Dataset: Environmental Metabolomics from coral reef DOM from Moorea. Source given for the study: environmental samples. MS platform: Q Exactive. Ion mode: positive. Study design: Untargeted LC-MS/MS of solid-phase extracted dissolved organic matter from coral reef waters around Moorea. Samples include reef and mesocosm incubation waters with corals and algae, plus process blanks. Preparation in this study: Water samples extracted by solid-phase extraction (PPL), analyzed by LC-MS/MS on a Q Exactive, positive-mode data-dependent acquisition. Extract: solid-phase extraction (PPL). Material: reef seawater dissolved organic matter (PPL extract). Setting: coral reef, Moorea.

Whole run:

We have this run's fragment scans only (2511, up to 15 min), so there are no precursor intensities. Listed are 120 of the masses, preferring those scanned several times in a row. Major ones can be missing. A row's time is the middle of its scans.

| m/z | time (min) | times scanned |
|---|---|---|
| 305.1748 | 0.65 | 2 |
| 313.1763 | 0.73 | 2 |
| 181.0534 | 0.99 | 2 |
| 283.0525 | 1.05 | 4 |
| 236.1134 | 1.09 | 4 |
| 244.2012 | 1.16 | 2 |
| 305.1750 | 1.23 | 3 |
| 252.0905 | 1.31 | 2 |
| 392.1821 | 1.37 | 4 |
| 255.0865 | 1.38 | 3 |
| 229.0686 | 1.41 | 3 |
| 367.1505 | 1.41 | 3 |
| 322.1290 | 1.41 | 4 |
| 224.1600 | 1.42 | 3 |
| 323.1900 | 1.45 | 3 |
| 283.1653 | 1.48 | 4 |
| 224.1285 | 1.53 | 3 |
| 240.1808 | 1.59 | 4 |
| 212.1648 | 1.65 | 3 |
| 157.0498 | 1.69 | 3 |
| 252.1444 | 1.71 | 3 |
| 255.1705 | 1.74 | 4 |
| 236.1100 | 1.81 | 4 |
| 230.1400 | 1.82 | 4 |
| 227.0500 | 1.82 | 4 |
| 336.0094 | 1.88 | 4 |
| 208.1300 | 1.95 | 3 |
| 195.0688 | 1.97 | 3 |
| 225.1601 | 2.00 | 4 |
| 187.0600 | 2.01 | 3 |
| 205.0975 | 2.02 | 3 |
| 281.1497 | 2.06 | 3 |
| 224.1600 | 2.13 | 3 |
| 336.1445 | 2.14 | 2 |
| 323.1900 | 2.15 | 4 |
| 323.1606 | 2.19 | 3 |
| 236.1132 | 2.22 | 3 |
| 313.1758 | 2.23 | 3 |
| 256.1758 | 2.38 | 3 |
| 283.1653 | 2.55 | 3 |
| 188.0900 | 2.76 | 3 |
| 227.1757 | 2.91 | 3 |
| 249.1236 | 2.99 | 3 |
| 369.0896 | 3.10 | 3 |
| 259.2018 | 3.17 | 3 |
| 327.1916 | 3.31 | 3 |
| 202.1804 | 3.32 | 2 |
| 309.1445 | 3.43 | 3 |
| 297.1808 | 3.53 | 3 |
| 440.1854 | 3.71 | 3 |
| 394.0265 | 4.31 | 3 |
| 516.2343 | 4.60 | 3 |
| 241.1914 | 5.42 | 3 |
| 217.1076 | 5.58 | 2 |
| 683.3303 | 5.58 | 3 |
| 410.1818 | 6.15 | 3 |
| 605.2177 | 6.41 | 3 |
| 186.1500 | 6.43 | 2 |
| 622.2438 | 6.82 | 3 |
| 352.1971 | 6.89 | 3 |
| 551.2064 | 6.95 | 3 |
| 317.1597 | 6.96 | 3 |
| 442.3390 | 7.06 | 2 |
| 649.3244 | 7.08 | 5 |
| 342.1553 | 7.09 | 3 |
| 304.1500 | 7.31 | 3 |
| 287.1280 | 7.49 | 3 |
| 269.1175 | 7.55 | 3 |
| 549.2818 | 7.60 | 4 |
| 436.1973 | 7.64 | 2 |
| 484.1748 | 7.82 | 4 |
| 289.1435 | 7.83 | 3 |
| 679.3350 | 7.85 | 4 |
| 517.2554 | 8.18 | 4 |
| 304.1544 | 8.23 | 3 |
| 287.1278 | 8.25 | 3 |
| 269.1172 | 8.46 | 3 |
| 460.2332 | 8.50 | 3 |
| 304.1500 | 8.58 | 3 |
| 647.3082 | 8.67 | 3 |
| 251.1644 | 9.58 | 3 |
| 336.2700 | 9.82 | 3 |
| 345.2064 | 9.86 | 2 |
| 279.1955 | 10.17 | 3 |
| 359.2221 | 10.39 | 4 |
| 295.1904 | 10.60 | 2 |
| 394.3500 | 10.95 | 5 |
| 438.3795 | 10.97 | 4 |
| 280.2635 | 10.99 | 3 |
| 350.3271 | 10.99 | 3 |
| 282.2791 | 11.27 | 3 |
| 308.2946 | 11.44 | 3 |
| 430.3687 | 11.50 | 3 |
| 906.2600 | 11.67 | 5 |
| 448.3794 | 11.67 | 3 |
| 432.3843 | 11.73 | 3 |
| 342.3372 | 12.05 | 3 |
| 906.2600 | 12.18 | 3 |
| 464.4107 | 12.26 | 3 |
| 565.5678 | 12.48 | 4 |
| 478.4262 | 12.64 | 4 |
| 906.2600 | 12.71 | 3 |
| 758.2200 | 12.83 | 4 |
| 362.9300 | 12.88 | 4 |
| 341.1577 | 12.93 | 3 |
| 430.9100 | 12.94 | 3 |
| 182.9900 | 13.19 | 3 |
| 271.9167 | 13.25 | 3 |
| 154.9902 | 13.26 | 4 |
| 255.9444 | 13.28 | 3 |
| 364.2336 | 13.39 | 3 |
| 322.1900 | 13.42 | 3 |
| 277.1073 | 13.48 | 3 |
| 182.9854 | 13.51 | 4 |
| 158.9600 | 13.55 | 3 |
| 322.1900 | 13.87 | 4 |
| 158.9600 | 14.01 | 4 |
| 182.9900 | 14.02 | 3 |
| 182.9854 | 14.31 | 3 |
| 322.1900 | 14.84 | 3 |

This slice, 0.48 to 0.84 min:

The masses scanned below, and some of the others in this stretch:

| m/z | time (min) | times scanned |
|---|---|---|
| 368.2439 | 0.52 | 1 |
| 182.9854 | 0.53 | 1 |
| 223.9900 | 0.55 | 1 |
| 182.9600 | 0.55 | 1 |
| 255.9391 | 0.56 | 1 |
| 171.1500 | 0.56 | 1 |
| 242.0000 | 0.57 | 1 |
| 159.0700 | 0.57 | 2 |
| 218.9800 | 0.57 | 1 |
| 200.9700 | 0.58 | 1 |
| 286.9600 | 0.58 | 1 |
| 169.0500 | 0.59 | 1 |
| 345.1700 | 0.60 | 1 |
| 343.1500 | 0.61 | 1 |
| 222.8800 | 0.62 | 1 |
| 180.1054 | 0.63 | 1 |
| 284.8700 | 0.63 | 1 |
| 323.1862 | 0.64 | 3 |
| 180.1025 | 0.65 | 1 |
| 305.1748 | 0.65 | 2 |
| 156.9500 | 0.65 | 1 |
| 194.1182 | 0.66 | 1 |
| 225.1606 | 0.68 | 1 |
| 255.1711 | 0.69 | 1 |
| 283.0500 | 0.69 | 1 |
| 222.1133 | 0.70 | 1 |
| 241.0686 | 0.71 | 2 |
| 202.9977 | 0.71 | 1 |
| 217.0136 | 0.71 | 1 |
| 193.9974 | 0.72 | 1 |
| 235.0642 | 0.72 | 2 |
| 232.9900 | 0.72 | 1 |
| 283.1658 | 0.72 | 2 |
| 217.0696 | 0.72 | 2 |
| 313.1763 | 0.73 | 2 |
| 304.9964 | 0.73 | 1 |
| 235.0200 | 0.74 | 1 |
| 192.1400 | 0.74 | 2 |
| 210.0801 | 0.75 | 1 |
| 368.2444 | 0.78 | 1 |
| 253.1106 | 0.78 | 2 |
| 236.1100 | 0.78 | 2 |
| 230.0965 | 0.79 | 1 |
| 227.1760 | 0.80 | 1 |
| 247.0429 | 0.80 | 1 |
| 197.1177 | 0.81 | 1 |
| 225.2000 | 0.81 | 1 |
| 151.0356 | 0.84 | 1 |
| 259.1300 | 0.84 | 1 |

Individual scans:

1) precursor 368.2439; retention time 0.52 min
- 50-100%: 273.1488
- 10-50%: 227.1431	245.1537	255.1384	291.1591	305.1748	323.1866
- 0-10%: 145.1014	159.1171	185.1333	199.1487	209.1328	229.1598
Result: C20H34NO5+; most likely C20H30O5 as [M+NH4]+. No structure assigned. Confidence 0.87.
Peak assignments:
  145.1014 = C11H13+
  199.1487 = C15H19+
  255.1384 = C17H19O2+
  273.1488 = C17H21O3+
  291.1591 = C17H23O4+
  305.1748 = C18H25O4+
  323.1866 = C18H27O5+ loss of C2H7N

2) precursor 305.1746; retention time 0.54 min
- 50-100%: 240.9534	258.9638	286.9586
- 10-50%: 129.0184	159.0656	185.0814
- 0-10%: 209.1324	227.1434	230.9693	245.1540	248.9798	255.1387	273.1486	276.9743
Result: Ion formula C18H25O4+; adduct and structure open. This ion alone may not settle the call. Some main peaks are unassigned, so the spectrum may be mixed.

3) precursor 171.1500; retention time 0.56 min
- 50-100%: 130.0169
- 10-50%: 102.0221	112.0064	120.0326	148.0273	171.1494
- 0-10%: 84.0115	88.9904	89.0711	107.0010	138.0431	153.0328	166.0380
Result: Best ion formula, uncertain: C9H19N2O+. This scan alone may not settle the call. Some main peaks are unassigned, so the spectrum may be mixed.

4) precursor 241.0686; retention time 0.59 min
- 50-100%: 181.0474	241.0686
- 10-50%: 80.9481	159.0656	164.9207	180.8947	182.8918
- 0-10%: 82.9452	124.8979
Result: Likely triacetin, CC(=O)OCC(COC(C)=O)OC(C)=O (C9H14O6, [M+Na]+). Confidence 0.84. Class: Glycerolipids.
Peak assignments:
  159.0656 = C7H11O4+ loss of C2H3NaO2
  181.0474 = C7H10NaO4+ loss of C2H4O2
  241.0686 = C9H14NaO6+ precursor
Ranked candidates for C9H14O6 [M+Na]+:
  triacetin, CC(=O)OCC(COC(C)=O)OC(C)=O 0.84
  other 0.16

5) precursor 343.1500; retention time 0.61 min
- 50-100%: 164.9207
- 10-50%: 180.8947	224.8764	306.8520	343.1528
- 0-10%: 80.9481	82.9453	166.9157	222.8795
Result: Best ion formula, uncertain: C15H23N2O7+. This ion alone may not settle the call. Some main peaks are unassigned, so the spectrum may be mixed.

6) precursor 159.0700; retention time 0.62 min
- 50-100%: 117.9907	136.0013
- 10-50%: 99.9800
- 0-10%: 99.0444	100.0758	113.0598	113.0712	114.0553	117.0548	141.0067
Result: Reads as inorganic or metal-containing ion. This scan alone may not settle the call. Confidence 0.78.

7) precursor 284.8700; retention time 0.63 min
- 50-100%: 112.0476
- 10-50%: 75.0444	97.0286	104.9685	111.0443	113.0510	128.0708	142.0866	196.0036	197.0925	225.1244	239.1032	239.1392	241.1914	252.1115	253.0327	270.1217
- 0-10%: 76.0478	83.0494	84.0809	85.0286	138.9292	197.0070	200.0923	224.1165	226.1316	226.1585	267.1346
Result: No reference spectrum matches. Formula: undetermined. Small ions: 84.0809 C5H10N+, 83.0494 C5H7O+, 75.0444 C3H7O2+.

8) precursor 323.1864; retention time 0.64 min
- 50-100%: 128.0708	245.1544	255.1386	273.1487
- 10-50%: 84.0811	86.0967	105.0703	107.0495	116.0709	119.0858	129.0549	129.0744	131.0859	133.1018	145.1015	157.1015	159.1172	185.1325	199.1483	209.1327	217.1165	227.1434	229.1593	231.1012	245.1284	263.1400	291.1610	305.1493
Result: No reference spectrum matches. Formula: undetermined. Mass differences fit CH4O to 291.1610. Small ions: 159.1172 C12H15+, 157.1015 C12H13+, 145.1015 C11H13+, 133.1018 C10H13+, 131.0859 C10H11+, 129.0549 C6H9O3+, 128.0708 C6H10NO2+, 119.0858 C9H11+, 116.0709 C5H10NO2+, 107.0495 C7H7O+, 105.0703 C8H9+, 86.0967 C5H12N+, 84.0811 C5H10N+. Commonly read as 84.0811 (lysine or pipecolate immonium), though other structures fit.

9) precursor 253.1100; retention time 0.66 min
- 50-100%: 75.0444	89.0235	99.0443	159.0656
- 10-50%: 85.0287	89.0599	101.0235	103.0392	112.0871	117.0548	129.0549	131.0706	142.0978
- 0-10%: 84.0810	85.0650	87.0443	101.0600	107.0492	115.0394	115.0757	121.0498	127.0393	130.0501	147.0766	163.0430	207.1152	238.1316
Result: Best ion formula, uncertain: C10H21O5S+. This ion alone may not settle the call. Confidence 0.65.
Peak assignments:
  75.0444 = C3H7O2+ loss of C7H14O3S
  85.0287 = C4H5O2+
  87.0443 = C4H7O2+ loss of C6H14O3S
  89.0235 = C3H5O3+ loss of C7H16O2S
  89.0599 = C4H9O2+ loss of C6H12O3S
  99.0443 = C5H7O2+
  101.0235 = C4H5O3+
  101.0600 = C5H9O2+ loss of C5H12O3S
  103.0392 = C4H7O3+ loss of C6H14O2S
  107.0492 = C7H7O+
  115.0757 = C6H11O2+ loss of C4H10O3S
  117.0548 = C5H9O3+ loss of C5H12O2S
  121.0498 = C4H9O4+ loss of C6H12OS
  127.0393 = C6H7O3+
  129.0549 = C6H9O3+
  131.0706 = C6H11O3+ loss of C4H10O2S
  159.0656 = C7H11O4+
  163.0430 = C6H11O3S+ loss of C4H10O2

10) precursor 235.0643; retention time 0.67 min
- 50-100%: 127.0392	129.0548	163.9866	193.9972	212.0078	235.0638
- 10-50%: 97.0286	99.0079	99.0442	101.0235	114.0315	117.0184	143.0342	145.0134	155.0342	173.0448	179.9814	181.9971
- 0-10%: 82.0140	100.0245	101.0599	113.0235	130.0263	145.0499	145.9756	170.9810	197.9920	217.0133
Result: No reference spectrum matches. Formula: undetermined. Small ions: 173.0448 C7H9O5+, 145.0499 C6H9O4+, 145.0134 C5H5O5+, 143.0342 C6H7O4+, 129.0548 C6H9O3+, 127.0392 C6H7O3+, 117.0184 C4H5O4+, 101.0235 C4H5O3+, 99.0442 C5H7O2+, 99.0079 C4H3O3+, 97.0286 C5H5O2+.

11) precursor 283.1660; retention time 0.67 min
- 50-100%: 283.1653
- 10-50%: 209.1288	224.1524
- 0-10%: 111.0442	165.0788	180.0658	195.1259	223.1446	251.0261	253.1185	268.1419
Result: Best ion formula, uncertain: C14H23N2O4+. Confidence 0.55.
Peak assignments:
  111.0442 = C6H7O2+ loss of C8H16N2O2
  180.0658 = C9H10NO3+ loss of C5H13NO
  209.1288 = C11H17N2O2+ loss of C3H6O2
  223.1446 = C12H19N2O2+ loss of C2H4O2
  224.1524 = C12H20N2O2+•
  253.1185 = C12H17N2O4+ loss of C2H6
  268.1419 = C13H20N2O4+•
  283.1653 = C14H23N2O4+ precursor

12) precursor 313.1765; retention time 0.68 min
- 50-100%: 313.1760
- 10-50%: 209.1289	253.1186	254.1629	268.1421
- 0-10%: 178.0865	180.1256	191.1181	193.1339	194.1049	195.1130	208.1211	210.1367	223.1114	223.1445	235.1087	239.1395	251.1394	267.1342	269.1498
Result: Best ion formula, uncertain: C15H25N2O5+. Confidence 0.75.
Peak assignments:
  178.0865 = C10H12NO2+ loss of C5H13NO3
  191.1181 = C11H15N2O+ loss of C4H10O4
  193.1339 = C11H17N2O+ loss of C4H8O4
  195.1130 = C10H15N2O2+ loss of C5H10O3
  209.1289 = C11H17N2O2+ loss of C4H8O3
  210.1367 = C11H18N2O2+•
  223.1445 = C12H19N2O2+ loss of C3H6O3
  235.1087 = C12H15N2O3+
  239.1395 = C12H19N2O3+ loss of C3H6O2
  251.1394 = C13H19N2O3+ loss of C2H6O2
  253.1186 = C12H17N2O4+ loss of C3H8O
  254.1629 = C13H22N2O3+•
  267.1342 = C13H19N2O4+ loss of C2H6O
  268.1421 = C13H20N2O4+•
  269.1498 = C13H21N2O4+ loss of C2H4O
  313.1760 = C15H25N2O5+ precursor

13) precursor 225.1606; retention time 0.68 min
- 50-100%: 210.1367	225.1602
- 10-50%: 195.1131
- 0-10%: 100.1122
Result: Best ion formula, uncertain: C12H21N2O2+. Confidence 0.70.
Peak assignments:
  195.1131 = C10H15N2O2+ loss of C2H6
  210.1367 = C11H18N2O2+•
  225.1602 = C12H21N2O2+ precursor

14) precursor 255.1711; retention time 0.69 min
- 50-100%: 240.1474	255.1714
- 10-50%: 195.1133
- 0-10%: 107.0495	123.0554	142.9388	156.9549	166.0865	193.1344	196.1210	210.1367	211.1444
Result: Best ion formula, uncertain: C13H23N2O3+. Confidence 0.55.
Peak assignments:
  123.0554 = C6H7N2O+ loss of C7H16O2
  195.1133 = C10H15N2O2+ loss of C3H8O
  210.1367 = C11H18N2O2+•
  211.1444 = C11H19N2O2+ loss of C2H4O
  240.1474 = C12H20N2O3+•
  255.1714 = C13H23N2O3+ precursor

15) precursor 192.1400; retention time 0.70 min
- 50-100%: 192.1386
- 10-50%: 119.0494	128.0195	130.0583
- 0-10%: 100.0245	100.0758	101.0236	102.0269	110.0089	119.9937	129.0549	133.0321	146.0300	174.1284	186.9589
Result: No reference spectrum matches. Formula: undetermined. Small ions: 100.0758 C5H10NO+.

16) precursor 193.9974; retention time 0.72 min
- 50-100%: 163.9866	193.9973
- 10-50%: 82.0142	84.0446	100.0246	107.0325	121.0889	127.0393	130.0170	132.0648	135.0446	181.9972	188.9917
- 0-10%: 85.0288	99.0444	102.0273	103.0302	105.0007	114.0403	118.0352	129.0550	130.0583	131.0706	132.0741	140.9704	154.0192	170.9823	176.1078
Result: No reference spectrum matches. Formula: undetermined. Mass differences fit CH2O to 163.9866. Small ions: 127.0393 C6H7O3+.

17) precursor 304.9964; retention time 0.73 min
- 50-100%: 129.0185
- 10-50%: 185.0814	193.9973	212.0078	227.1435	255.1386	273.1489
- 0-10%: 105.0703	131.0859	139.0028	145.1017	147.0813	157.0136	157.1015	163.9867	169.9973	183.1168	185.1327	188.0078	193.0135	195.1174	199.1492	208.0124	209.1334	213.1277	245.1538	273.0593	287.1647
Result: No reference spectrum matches. Formula: undetermined. Small ions: 157.0136 C6H5O5+, 129.0185 C5H5O4+.

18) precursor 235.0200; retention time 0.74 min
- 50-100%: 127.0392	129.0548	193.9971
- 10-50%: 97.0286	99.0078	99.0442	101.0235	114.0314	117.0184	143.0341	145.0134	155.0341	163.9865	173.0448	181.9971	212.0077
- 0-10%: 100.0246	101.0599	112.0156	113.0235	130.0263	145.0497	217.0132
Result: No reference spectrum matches. Formula: undetermined. Small ions: 155.0341 C7H7O4+, 145.0134 C5H5O5+, 143.0341 C6H7O4+, 127.0392 C6H7O3+, 117.0184 C4H5O4+, 113.0235 C5H5O3+, 101.0235 C4H5O3+, 99.0442 C5H7O2+, 99.0078 C4H3O3+, 97.0286 C5H5O2+.

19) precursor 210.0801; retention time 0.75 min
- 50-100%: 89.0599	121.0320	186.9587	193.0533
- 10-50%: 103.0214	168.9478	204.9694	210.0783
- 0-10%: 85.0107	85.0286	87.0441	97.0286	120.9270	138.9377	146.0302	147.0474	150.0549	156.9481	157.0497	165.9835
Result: Ion formula C7H16NO4S+; adduct and structure open. Confidence 0.93. Class: Carboxylic acids and derivatives.
Peak assignments:
  85.0286 = C4H5O2+
  89.0599 = C4H9O2+ loss of C3H7NO2S
  97.0286 = C5H5O2+
  103.0214 = C4H7OS+ loss of C3H9NO3
  121.0320 = C4H9O2S+ loss of C3H7NO2
  193.0533 = C7H13O4S+ loss of NH3
  210.0783 = C7H16NO4S+ precursor

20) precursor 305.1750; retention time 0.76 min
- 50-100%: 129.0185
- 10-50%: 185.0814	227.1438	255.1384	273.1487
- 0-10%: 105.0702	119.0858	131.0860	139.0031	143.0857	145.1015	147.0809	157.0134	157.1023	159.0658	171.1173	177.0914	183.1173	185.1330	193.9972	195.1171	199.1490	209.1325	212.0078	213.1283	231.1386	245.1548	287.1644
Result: Ion formula C18H25O4+; adduct and structure open. This ion alone may not settle the call. Confidence 0.97.
Peak assignments:
  105.0702 = C8H9+
  129.0185 = C5H5O4+ loss of C13H20
  131.0860 = C10H11+ loss of C8H14O4
  143.0857 = C11H11+ loss of C7H14O4
  145.1015 = C11H13+ loss of C7H12O4
  157.1023 = C12H13+ loss of C6H12O4
  183.1173 = C14H15+ loss of C4H10O4
  185.0814 = C9H13O4+ loss of C9H12
  185.1330 = C14H17+ loss of C4H8O4
  199.1490 = C15H19+ loss of C3H6O4
  209.1325 = C16H17+
  213.1283 = C15H17O+ loss of C3H8O3
  227.1438 = C16H19O+ loss of C2H6O3
  245.1548 = C16H21O2+ loss of C2H4O2
  255.1384 = C17H19O2+
  273.1487 = C17H21O3+ loss of CH4O
  287.1644 = C18H23O3+ loss of H2O

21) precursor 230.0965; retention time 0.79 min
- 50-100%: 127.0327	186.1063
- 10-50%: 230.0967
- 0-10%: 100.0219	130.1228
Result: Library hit: Ergothioneine; C9H15N3O2S; [M+H]+; C[N+](C)(C)C(Cc1c[nH]c(=S)[nH]1)C(=O)[O-]. (Organic acids and derivatives / Carboxylic acids and derivatives).
Peak assignments:
  100.0219 = C4H6NS+ loss of C5H10N2O2
  127.0327 = C5H7N2S+ loss of C4H9NO2
  186.1063 = C8H16N3S+ loss of CO2
  230.0967 = C9H16N3O2S+ precursor

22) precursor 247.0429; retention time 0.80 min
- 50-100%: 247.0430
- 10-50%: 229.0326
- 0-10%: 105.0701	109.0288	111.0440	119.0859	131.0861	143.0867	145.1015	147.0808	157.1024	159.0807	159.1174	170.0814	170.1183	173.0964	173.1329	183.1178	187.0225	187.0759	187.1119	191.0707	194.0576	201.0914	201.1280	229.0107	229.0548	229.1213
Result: Best ion formula, uncertain: C7H12NaO8+. This ion alone may not settle the call.

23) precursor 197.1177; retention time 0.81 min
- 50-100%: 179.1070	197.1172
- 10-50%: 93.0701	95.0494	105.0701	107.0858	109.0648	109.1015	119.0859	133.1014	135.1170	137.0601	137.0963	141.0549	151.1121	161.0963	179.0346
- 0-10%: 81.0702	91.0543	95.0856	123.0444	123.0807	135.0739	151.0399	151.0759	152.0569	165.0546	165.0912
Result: Likely Loliolide, CC1(C)CC(O)CC2(C)OC(=O)C=C12 or a close isomer (C11H16O3, [M+H]+). Confidence 0.79. Class: Benzofurans.
Peak assignments:
  81.0702 = C6H9+ loss of C5H8O3
  91.0543 = C7H7+ loss of C4H10O3
  93.0701 = C7H9+ loss of C4H8O3
  95.0494 = C6H7O+ loss of C5H10O2
  95.0856 = C7H11+ loss of C4H6O3
  105.0701 = C8H9+ loss of C3H8O3
  107.0858 = C8H11+ loss of C3H6O3
  109.0648 = C7H9O+ loss of C4H8O2
  109.1015 = C8H13+ loss of C3H4O3
  119.0859 = C9H11+ loss of C2H6O3
  123.0444 = C7H7O2+ loss of C4H10O
  123.0807 = C8H11O+ loss of C3H6O2
  133.1014 = C10H13+ loss of CH2O2 + H2O
  135.1170 = C10H15+ loss of CH2O3
  137.0601 = C8H9O2+ loss of C3H8O
  137.0963 = C9H13O+ loss of C2H4O2
  141.0549 = C7H9O3+ loss of C4H8
  151.0759 = C9H11O2+ loss of C2H6O
  151.1121 = C10H15O+ loss of CH2O2
  161.0963 = C11H13O+ loss of 2 H2O
  165.0912 = C10H13O2+ loss of CH4O
  179.1070 = C11H15O2+ loss of H2O
  197.1172 = C11H17O3+ precursor
Ranked candidates for C11H16O3 [M+H]+:
  Loliolide, CC1(C)CC(O)CC2(C)OC(=O)C=C12 0.41
  other 0.59

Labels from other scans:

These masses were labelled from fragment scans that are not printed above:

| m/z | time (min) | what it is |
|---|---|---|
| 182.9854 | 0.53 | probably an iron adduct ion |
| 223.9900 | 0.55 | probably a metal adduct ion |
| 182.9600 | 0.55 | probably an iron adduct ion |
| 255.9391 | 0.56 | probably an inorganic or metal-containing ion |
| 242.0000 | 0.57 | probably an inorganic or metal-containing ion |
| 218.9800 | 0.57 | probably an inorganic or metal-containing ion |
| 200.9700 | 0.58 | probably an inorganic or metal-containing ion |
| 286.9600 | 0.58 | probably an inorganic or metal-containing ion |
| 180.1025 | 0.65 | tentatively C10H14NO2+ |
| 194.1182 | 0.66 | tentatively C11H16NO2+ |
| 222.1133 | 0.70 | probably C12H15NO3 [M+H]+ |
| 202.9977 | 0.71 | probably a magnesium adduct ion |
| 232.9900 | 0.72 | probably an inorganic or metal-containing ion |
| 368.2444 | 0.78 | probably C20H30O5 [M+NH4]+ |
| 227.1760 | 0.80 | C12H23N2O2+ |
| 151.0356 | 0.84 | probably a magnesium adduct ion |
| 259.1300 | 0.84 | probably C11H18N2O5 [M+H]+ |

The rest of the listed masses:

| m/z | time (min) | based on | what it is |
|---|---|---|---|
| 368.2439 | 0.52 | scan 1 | probably C20H30O5 [M+NH4]+ |
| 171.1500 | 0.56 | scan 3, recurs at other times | tentatively C9H19N2O+ (the spectrum may be mixed) (perhaps background, or a peak's tail) |
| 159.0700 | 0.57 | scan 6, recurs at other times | probably an inorganic or metal-containing ion (perhaps background, or a peak's tail) |
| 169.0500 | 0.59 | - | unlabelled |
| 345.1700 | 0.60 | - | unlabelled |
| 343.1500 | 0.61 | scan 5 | tentatively C15H23N2O7+ (the spectrum may be mixed) |
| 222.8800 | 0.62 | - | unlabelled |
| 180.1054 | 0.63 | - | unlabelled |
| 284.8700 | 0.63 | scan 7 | unlabelled |
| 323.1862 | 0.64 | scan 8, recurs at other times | unlabelled (perhaps background, or a peak's tail) |
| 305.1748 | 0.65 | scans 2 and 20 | probably C18H25O4+ (the spectrum may be mixed) |
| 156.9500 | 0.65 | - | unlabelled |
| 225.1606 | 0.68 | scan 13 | tentatively C12H21N2O2+ |
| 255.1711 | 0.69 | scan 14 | tentatively C13H23N2O3+ |
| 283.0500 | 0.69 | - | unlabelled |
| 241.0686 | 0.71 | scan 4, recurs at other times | likely triacetin, C9H14O6 [M+Na]+ (perhaps background, or a peak's tail) |
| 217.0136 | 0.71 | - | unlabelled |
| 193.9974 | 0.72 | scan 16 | unlabelled |
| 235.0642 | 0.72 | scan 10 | unlabelled |
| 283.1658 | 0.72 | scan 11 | tentatively C14H23N2O4+ |
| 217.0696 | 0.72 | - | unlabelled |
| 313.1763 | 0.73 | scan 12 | tentatively C15H25N2O5+ |
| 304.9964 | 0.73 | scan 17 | unlabelled |
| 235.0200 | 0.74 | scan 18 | unlabelled |
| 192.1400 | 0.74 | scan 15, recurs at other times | unlabelled (perhaps background, or a peak's tail) |
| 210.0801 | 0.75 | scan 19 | C7H16NO4S+ |
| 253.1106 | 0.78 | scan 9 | tentatively C10H21O5S+ |
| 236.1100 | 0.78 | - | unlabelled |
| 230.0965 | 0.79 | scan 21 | putatively Ergothioneine, C9H15N3O2S [M+H]+ |
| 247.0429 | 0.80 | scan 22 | tentatively C7H12NaO8+ |
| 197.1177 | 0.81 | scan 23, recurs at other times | likely Loliolide or an isomer, C11H16O3 [M+H]+ (perhaps background, or a peak's tail) |
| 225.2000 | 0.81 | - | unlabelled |